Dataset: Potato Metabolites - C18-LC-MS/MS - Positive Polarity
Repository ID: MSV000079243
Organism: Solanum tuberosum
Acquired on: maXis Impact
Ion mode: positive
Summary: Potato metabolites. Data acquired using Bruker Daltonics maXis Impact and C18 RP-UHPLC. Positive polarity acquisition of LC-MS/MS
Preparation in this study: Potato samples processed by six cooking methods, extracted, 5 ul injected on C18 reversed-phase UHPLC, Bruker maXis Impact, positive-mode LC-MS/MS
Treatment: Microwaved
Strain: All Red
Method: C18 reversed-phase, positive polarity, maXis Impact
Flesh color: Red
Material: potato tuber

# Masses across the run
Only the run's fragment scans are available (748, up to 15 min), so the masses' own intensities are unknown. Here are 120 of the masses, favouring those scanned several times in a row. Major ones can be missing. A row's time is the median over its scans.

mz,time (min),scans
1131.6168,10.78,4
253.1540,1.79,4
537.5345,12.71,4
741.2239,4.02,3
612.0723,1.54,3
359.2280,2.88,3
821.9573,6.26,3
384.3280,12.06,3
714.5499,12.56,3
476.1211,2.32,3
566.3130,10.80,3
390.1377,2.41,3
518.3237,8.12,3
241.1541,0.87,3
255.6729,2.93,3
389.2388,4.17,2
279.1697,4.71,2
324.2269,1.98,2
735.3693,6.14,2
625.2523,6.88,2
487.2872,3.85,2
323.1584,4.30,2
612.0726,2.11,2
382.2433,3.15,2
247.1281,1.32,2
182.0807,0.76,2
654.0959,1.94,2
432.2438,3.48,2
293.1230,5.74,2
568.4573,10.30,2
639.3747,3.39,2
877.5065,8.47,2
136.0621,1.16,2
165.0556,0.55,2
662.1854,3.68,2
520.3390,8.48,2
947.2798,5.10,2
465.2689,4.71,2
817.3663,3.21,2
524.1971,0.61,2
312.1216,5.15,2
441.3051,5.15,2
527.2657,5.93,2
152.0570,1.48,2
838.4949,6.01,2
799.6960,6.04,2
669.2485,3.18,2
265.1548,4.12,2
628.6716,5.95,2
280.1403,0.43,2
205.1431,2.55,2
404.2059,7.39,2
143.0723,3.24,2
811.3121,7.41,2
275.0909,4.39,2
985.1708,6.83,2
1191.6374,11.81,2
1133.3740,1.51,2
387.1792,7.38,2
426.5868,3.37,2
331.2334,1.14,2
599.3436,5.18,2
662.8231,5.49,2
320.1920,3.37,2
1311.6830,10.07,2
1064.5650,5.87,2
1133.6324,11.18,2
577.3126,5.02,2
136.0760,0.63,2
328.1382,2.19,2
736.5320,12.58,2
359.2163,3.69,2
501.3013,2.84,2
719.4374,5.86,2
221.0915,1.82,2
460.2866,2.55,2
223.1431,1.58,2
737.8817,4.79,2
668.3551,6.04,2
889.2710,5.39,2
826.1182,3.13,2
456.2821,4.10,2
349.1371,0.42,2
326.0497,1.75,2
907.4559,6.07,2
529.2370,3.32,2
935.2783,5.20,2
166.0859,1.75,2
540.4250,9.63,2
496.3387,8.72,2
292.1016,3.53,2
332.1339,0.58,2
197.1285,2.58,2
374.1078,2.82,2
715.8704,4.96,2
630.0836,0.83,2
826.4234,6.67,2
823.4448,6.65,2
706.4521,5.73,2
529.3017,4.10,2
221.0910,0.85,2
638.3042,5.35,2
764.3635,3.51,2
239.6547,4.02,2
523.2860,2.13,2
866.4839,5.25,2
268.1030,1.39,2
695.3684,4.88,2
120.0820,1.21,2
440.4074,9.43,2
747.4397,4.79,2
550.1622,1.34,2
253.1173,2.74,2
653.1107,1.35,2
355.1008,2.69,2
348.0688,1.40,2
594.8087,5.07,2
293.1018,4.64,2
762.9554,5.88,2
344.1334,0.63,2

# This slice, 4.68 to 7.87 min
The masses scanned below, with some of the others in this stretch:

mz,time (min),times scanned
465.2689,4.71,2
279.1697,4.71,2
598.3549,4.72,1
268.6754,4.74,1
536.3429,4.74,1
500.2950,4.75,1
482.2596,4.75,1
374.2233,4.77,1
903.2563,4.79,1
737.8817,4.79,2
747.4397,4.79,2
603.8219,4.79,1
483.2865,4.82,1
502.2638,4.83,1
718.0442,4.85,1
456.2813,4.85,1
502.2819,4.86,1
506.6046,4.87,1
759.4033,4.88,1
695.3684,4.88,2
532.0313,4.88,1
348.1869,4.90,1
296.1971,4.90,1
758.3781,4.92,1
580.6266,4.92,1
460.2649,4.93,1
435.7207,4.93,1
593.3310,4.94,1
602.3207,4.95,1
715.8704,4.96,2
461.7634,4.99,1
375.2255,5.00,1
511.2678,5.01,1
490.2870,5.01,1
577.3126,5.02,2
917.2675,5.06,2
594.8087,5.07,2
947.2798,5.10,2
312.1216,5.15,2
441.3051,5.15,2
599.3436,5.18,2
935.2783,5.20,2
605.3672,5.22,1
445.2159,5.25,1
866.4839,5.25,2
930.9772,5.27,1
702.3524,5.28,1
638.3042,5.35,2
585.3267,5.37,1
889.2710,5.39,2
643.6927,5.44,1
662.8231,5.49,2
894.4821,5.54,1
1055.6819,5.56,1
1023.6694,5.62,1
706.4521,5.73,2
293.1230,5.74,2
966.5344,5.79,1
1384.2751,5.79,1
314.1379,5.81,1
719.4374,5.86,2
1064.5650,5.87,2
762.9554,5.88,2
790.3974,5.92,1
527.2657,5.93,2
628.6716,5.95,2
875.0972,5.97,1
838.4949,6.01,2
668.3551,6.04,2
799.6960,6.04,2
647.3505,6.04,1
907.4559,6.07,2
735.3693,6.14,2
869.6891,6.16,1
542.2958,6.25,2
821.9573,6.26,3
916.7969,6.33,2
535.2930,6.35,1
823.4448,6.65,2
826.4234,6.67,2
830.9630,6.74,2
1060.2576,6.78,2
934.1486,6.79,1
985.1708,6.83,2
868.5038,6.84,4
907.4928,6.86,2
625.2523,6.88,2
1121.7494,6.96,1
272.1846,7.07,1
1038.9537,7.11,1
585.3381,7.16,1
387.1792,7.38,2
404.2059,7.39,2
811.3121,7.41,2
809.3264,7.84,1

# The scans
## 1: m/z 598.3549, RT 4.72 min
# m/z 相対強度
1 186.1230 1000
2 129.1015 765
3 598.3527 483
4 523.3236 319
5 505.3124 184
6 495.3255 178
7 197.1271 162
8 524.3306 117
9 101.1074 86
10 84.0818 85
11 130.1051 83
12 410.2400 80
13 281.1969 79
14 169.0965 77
Likely formula C27H47N7O8 ([M+H]+, ion C27H48N7O8+). Confidence 0.88.
Assigned peaks:
- 598.3527 C27H48N7O8+ (precursor)
- 523.3236 C25H43N6O6+ (C2H5NO2 lost)
- 505.3124 C25H41N6O5+ (C2H7NO3 lost)
- 410.2400 C19H32N5O5+ (C8H16N2O3 lost)
- 197.1271 C8H15N5O+•
- 186.1230 C8H16N3O2+
- 169.0965 C8H13N2O2+
- 101.1074 C5H13N2+
- 84.0818 C5H10N+

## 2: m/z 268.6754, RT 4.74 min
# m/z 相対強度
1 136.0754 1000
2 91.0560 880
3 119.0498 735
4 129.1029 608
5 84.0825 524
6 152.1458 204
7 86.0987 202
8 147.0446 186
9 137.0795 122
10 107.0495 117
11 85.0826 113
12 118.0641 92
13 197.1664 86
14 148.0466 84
No confident formula. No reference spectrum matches.

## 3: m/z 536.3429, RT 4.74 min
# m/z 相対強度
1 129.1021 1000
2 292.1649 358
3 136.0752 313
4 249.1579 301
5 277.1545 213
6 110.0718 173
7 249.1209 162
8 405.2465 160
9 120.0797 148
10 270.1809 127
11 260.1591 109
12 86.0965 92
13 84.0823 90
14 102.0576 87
Likely formula C27H45N5O6 ([M+H]+, ion C27H46N5O6+). Confidence 0.81. Likely class: Polypeptides.
Assigned peaks:
- 292.1649 C15H22N3O3+
- 277.1545 C15H21N2O3+
- 270.1809 C13H24N3O3+
- 260.1591 C11H22N3O4+
- 136.0752 C8H10NO+
- 110.0718 C5H8N3+
- 86.0965 C5H12N+

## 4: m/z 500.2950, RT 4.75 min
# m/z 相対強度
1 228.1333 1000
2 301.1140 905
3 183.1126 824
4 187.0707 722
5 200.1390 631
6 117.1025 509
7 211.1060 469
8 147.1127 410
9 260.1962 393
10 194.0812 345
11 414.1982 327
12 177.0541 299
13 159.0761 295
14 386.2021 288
Low-mass fragments fit 159.0761 C6H11N2O3+, 147.1127 C6H15N2O2+, 117.1025 C5H13N2O+. No confident formula. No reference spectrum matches.

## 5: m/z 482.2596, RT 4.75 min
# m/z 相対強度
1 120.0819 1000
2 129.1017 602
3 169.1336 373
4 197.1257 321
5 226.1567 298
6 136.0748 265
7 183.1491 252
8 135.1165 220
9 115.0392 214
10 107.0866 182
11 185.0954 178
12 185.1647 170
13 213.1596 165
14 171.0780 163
Low-mass fragments fit 135.1165 C10H15+, 115.0392 C5H7O3+, 107.0866 C8H11+. No confident formula. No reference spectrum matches.

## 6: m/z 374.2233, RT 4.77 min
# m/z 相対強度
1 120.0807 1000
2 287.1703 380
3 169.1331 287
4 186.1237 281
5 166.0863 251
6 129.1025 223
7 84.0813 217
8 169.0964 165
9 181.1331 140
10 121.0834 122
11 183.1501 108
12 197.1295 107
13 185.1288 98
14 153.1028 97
Low-mass fragments fit 84.0813 C5H10N+. No confident formula. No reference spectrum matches.

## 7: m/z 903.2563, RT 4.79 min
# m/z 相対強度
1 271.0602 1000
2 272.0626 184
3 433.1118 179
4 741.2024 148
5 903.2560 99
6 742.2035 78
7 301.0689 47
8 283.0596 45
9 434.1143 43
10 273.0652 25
Likely formula C42H47O22 ([M]+, ion C42H47O22+). Confidence 0.92. Likely class: Flavonoids.
Ranked candidates:
- O=C(C=Cc1ccc(O)cc1)OCC1OC(Oc2cc3c(OC4OC(CO)C(O)C(O)C4O)cc(=O)cc-3oc2-c2ccc(O)cc2)C(OC2OC(CO)C(O)C(O)C2O)C(O)C1O as [M+H]+ (5%)
- O=C(C=Cc1ccc(O)cc1)OCC1OC(OC2C(Oc3cc4c(OC5OC(CO)C(O)C(O)C5O)cc(O)cc4[o+]c3-c3ccc(O)cc3)OC(CO)C(O)C2O)C(O)C(O)C1O as [M]+ (5%)
- other (90%)
Assigned peaks:
- 903.2560 C42H47O22+ (precursor)
- 741.2024 C36H37O17+ (C6H10O5 lost)
- 433.1118 C21H21O10+
- 301.0689 C16H13O6+
- 283.0596 C16H11O5+
- 271.0602 C15H11O5+

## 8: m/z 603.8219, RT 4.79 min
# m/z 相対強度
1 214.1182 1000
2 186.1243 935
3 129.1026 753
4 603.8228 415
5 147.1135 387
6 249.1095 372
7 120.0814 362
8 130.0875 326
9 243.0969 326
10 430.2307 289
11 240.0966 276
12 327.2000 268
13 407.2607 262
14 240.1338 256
Low-mass fragments fit 130.0875 C6H12NO2+. No confident formula. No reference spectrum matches.

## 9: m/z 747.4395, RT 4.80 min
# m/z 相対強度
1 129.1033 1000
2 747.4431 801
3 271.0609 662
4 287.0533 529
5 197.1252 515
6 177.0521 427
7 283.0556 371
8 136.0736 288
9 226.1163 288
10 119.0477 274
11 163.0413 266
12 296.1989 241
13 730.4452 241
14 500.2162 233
Likely formula C36H58N8O9 ([M+H]+, ion C36H59N8O9+). Confidence 0.86. Likely class: Carboxylic acids and derivatives. A better scan would help confirm this.
Assigned peaks:
- 747.4431 C36H59N8O9+ (precursor)
- 500.2162 C24H30N5O7+
- 119.0477 C6H5N3+•

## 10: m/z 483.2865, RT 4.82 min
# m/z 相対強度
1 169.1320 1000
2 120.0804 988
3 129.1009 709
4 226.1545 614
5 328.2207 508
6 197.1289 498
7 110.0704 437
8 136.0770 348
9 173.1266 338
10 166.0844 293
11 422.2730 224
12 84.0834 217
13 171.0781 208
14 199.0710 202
Low-mass fragments fit 136.0770 C8H10NO+. No confident formula. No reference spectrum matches.

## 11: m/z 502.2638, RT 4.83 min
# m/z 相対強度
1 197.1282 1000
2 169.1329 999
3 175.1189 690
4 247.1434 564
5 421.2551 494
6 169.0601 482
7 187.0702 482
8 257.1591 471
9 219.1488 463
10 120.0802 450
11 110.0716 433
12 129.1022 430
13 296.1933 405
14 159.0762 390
Low-mass fragments fit 159.0762 C6H11N2O3+. No confident formula. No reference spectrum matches.

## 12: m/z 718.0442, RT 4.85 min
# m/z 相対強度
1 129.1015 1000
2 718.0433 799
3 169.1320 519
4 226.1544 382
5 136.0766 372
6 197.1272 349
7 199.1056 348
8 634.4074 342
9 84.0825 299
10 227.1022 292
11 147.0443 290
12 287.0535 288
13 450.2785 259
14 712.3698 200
Low-mass fragments fit 136.0766 C8H10NO+. No confident formula. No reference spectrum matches.

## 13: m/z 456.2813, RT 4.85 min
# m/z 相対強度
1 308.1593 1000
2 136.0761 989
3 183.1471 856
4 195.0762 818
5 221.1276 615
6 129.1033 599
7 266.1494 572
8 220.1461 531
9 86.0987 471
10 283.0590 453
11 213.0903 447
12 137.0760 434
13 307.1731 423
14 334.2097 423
Likely formula C21H37N5O6 ([M+H]+, ion C21H38N5O6+). A better scan would help confirm this. Confidence 0.91.
Ranked candidates for C21H37N5O6 [M+H]+:
- CC(C)CC(NC(=O)C(CC(C)C)NC(=O)C1CCCN1C(=O)C(N)CC(N)=O)C(=O)O (in silico) (6%)
- CCC(C)C(NC(=O)C(CC(C)C)NC(=O)C1CCCN1C(=O)C(N)CC(N)=O)C(=O)O (in silico) (4%)
- CCC(C)C(NC(=O)C1CCCN1C(=O)C(N)CC(N)=O)C(=O)NC(CC(C)C)C(=O)O (in silico) (3%)
- other (87%)
Assigned peaks:
- 334.2097 C13H28N5O5+ (C8H10O lost)
- 308.1593 C15H22N3O4+ (C6H16N2O2 lost)
- 266.1494 C13H20N3O3+ (C8H18N2O3 lost)
- 213.0903 C14H13O2+
- 195.0762 C9H11N2O3+
- 136.0761 C8H10NO+

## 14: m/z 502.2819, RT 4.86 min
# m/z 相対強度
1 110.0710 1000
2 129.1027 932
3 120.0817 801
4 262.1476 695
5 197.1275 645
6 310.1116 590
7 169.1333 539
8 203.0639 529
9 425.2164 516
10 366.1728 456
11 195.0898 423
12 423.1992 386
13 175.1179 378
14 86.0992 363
Low-mass fragments fit 110.0710 C5H8N3+. No confident formula. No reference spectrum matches.

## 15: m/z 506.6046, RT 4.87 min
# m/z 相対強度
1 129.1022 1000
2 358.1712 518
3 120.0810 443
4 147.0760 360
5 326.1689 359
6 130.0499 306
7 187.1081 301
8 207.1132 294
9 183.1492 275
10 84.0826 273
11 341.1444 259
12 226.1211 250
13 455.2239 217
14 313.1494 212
Low-mass fragments fit 147.0760 C5H11N2O3+, 130.0499 C5H8NO3+. No confident formula. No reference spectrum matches.

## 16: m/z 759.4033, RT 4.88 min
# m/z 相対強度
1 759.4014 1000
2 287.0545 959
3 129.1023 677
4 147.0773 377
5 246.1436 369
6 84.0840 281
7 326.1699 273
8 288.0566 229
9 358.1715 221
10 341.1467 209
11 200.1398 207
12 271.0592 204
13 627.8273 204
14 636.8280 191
No confident formula. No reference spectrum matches.

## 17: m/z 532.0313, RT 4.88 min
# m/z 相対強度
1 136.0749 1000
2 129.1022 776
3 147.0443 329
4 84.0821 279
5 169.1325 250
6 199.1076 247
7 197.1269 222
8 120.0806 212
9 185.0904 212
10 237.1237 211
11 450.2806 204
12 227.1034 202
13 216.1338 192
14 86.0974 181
Low-mass fragments fit 86.0974 C5H12N+. No confident formula. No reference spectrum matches.

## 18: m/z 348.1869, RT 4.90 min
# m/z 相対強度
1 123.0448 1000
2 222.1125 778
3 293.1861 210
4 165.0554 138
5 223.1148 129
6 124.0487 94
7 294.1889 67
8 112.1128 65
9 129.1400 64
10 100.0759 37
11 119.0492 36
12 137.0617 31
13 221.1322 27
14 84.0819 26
Low-mass fragments fit 123.0448 C7H7O2+, 112.1128 C7H14N+. No confident formula. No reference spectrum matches.

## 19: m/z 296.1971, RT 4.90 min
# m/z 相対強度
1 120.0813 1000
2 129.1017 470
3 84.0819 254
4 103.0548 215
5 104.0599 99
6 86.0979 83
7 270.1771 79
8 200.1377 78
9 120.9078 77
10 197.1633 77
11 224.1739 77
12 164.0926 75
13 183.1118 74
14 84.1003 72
Best ion formula, uncertain: C15H26N3O3+. A better scan would help confirm this. Confidence 0.82.
Assigned peaks:
- 183.1118 C9H15N2O2+ (C6H11NO lost)
- 103.0548 C8H7+ (C7H19N3O3 lost)
- 84.0819 C5H10N+

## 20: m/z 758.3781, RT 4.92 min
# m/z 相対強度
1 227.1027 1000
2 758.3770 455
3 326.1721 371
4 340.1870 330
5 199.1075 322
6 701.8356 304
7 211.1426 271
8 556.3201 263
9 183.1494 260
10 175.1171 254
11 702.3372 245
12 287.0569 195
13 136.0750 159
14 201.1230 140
No confident formula. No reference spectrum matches.

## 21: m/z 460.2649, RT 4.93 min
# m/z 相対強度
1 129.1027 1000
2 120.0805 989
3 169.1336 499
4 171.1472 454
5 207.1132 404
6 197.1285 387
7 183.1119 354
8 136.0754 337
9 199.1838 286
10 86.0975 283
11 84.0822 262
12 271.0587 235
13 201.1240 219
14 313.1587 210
Low-mass fragments fit 86.0975 C5H12N+. No confident formula. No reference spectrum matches.

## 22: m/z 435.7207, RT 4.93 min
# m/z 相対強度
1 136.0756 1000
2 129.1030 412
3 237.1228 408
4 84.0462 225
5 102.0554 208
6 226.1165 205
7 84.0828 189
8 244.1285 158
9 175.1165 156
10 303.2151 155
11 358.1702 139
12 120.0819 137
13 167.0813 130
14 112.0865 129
Low-mass fragments fit 112.0865 C5H10N3+, 102.0554 C4H8NO2+. No confident formula. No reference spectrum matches.

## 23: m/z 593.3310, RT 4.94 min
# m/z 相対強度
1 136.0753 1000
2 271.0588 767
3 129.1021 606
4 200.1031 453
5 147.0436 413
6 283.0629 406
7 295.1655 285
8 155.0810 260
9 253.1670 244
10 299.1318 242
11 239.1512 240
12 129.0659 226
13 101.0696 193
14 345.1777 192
Best ion formula, uncertain: C33H45N4O6+. The call may need more than this one scan. Confidence 0.59.
Assigned peaks:
- 345.1777 C14H25N4O6+
- 299.1318 C21H17NO+•
- 295.1655 C15H23N2O4+
- 253.1670 C12H21N4O2+
- 239.1512 C11H19N4O2+
- 200.1031 C8H14N3O3+
- 155.0810 C7H11N2O2+
- 147.0436 C9H7O2+
- 136.0753 C8H10NO+
- 129.0659 C5H9N2O2+

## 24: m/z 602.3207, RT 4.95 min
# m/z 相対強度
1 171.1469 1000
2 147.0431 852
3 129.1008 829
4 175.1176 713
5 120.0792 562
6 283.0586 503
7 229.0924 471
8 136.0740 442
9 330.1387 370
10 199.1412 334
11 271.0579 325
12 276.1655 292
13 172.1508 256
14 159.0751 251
No confident formula. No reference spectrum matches.

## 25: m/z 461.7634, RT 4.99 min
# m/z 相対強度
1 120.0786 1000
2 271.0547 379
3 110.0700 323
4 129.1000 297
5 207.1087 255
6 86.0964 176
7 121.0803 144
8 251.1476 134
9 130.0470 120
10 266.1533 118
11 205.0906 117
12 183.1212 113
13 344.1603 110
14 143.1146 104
Low-mass fragments fit 86.0964 C5H12N+. No confident formula. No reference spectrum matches.

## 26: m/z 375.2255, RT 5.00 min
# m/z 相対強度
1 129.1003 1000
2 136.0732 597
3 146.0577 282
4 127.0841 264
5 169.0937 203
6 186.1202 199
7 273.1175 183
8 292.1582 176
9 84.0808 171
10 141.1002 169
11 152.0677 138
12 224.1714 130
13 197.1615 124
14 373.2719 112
Low-mass fragments fit 84.0808 C5H10N+. No confident formula. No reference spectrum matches.

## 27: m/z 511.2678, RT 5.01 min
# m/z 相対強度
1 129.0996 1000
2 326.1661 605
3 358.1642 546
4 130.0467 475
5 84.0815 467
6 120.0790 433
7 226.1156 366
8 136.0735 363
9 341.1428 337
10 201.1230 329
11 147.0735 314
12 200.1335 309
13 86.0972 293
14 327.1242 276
Low-mass fragments fit 86.0972 C5H12N+, 84.0815 C5H10N+. No confident formula. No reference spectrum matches.

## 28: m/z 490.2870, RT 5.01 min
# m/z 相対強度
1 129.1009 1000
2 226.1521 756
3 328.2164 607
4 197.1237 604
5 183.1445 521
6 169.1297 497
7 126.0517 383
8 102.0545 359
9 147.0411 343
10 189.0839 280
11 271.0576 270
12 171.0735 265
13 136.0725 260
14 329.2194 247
Low-mass fragments fit 102.0545 C4H8NO2+. No confident formula. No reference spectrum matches.

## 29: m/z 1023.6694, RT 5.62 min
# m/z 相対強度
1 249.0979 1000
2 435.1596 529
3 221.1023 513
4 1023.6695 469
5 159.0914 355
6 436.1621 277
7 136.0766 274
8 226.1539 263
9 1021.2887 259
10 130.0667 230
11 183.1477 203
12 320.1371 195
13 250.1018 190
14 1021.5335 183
Low-mass fragments fit 159.0914 C10H11N2+, 136.0766 C8H10NO+. No confident formula. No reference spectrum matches.

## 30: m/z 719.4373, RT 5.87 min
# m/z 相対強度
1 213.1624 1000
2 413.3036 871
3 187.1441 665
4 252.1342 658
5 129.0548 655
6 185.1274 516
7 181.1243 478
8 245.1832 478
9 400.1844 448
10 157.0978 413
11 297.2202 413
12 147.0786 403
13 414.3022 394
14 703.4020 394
No confident formula. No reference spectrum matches.

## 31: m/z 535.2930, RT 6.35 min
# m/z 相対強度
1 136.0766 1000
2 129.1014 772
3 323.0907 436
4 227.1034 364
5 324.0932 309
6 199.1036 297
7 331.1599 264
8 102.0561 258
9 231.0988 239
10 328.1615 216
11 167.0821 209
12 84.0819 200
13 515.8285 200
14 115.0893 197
Low-mass fragments fit 136.0766 C8H10NO+, 102.0561 C4H8NO2+, 84.0819 C5H10N+. No confident formula. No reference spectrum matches.

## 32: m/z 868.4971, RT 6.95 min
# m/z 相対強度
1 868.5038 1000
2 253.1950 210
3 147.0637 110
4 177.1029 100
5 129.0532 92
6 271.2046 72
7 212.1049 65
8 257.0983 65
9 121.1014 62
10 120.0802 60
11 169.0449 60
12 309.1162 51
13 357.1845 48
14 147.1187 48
Low-mass fragments fit 121.1014 C9H13+. No confident formula. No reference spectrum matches.

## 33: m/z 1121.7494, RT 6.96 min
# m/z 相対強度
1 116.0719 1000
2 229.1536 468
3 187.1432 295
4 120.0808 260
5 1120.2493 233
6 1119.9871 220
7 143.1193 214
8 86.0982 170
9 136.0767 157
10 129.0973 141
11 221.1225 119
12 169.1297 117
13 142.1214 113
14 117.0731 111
Low-mass fragments fit 136.0767 C8H10NO+. No confident formula. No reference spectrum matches.

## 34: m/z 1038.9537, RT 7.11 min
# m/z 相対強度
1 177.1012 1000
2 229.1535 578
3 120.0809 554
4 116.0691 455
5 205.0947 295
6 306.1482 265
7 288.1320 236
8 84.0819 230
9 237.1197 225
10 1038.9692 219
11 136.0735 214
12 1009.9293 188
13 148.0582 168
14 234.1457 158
Low-mass fragments fit 84.0819 C5H10N+. No confident formula. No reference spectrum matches.

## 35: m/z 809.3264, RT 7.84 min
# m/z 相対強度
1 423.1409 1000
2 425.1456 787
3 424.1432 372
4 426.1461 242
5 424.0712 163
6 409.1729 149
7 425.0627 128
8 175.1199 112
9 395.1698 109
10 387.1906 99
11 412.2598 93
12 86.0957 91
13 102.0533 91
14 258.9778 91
Low-mass fragments fit 86.0957 C5H12N+. No confident formula. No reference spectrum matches.

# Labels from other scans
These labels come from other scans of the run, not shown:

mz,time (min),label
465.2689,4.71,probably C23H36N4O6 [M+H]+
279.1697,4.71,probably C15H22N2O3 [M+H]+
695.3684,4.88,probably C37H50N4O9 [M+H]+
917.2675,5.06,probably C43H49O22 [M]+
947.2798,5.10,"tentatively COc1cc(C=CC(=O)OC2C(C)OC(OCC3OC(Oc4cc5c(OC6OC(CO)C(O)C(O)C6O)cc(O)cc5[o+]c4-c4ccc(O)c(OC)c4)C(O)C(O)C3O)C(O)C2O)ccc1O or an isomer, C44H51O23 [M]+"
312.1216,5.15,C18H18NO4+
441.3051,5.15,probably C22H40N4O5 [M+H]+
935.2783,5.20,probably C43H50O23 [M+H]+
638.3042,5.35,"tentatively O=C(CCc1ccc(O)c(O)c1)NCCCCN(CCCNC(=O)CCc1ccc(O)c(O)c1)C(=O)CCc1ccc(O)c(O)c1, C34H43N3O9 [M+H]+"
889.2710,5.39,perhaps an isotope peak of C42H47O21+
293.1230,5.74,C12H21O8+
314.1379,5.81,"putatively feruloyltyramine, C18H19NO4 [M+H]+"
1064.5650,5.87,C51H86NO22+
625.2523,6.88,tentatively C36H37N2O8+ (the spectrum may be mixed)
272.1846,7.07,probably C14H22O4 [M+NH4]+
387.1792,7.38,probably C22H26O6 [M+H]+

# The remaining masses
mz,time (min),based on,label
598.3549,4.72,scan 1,probably C27H47N7O8 [M+H]+
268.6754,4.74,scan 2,unlabelled
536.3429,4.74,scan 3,probably C27H45N5O6 [M+H]+
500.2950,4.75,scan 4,unlabelled
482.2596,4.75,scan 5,unlabelled
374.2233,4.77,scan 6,unlabelled
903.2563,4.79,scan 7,probably C42H47O22 [M]+
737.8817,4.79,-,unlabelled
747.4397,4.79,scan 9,probably C36H58N8O9 [M+H]+
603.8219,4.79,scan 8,unlabelled
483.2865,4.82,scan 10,unlabelled
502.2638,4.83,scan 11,unlabelled
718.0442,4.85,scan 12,unlabelled
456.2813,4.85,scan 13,probably C21H37N5O6 [M+H]+
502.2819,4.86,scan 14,unlabelled
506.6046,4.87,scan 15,unlabelled
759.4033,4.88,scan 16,unlabelled
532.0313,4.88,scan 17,unlabelled
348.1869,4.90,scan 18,unlabelled
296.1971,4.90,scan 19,tentatively C15H26N3O3+
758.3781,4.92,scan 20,unlabelled
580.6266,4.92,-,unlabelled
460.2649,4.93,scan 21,unlabelled
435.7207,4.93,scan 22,unlabelled
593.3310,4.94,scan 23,tentatively C33H45N4O6+
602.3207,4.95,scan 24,unlabelled
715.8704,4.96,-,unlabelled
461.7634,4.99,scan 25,unlabelled
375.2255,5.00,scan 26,unlabelled
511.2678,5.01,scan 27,unlabelled
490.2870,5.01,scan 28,unlabelled
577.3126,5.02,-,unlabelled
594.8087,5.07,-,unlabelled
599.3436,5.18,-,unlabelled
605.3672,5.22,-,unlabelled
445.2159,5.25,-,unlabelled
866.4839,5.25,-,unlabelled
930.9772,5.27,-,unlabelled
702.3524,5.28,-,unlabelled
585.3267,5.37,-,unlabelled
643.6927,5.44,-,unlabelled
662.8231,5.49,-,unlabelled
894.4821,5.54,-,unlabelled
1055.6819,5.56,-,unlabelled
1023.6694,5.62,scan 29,unlabelled
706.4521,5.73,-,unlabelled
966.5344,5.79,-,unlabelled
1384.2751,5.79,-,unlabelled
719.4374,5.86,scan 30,unlabelled
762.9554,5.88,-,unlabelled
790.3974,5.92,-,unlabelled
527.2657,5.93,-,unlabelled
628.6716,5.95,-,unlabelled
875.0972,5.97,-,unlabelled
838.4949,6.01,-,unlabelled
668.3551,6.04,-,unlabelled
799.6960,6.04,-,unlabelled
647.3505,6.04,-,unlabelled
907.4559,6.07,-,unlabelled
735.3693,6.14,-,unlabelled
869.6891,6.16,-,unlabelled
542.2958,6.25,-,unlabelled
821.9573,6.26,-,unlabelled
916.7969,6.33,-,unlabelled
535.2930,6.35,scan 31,unlabelled
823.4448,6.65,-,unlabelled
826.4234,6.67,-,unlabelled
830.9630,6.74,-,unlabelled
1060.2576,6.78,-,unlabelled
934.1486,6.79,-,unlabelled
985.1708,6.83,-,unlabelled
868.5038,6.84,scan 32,unlabelled
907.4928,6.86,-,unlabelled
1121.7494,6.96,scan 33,unlabelled
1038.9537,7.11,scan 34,unlabelled
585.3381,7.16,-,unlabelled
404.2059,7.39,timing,probably [M+NH4]+ of the molecule that gives 387.1792 (C22H26O6)
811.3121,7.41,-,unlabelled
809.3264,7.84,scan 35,unlabelled

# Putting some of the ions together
- At 7.38 min, 2 masses probably come from one molecule, C22H26O6: 387.1792 [M+H]+ and 404.2059 [M+NH4]+.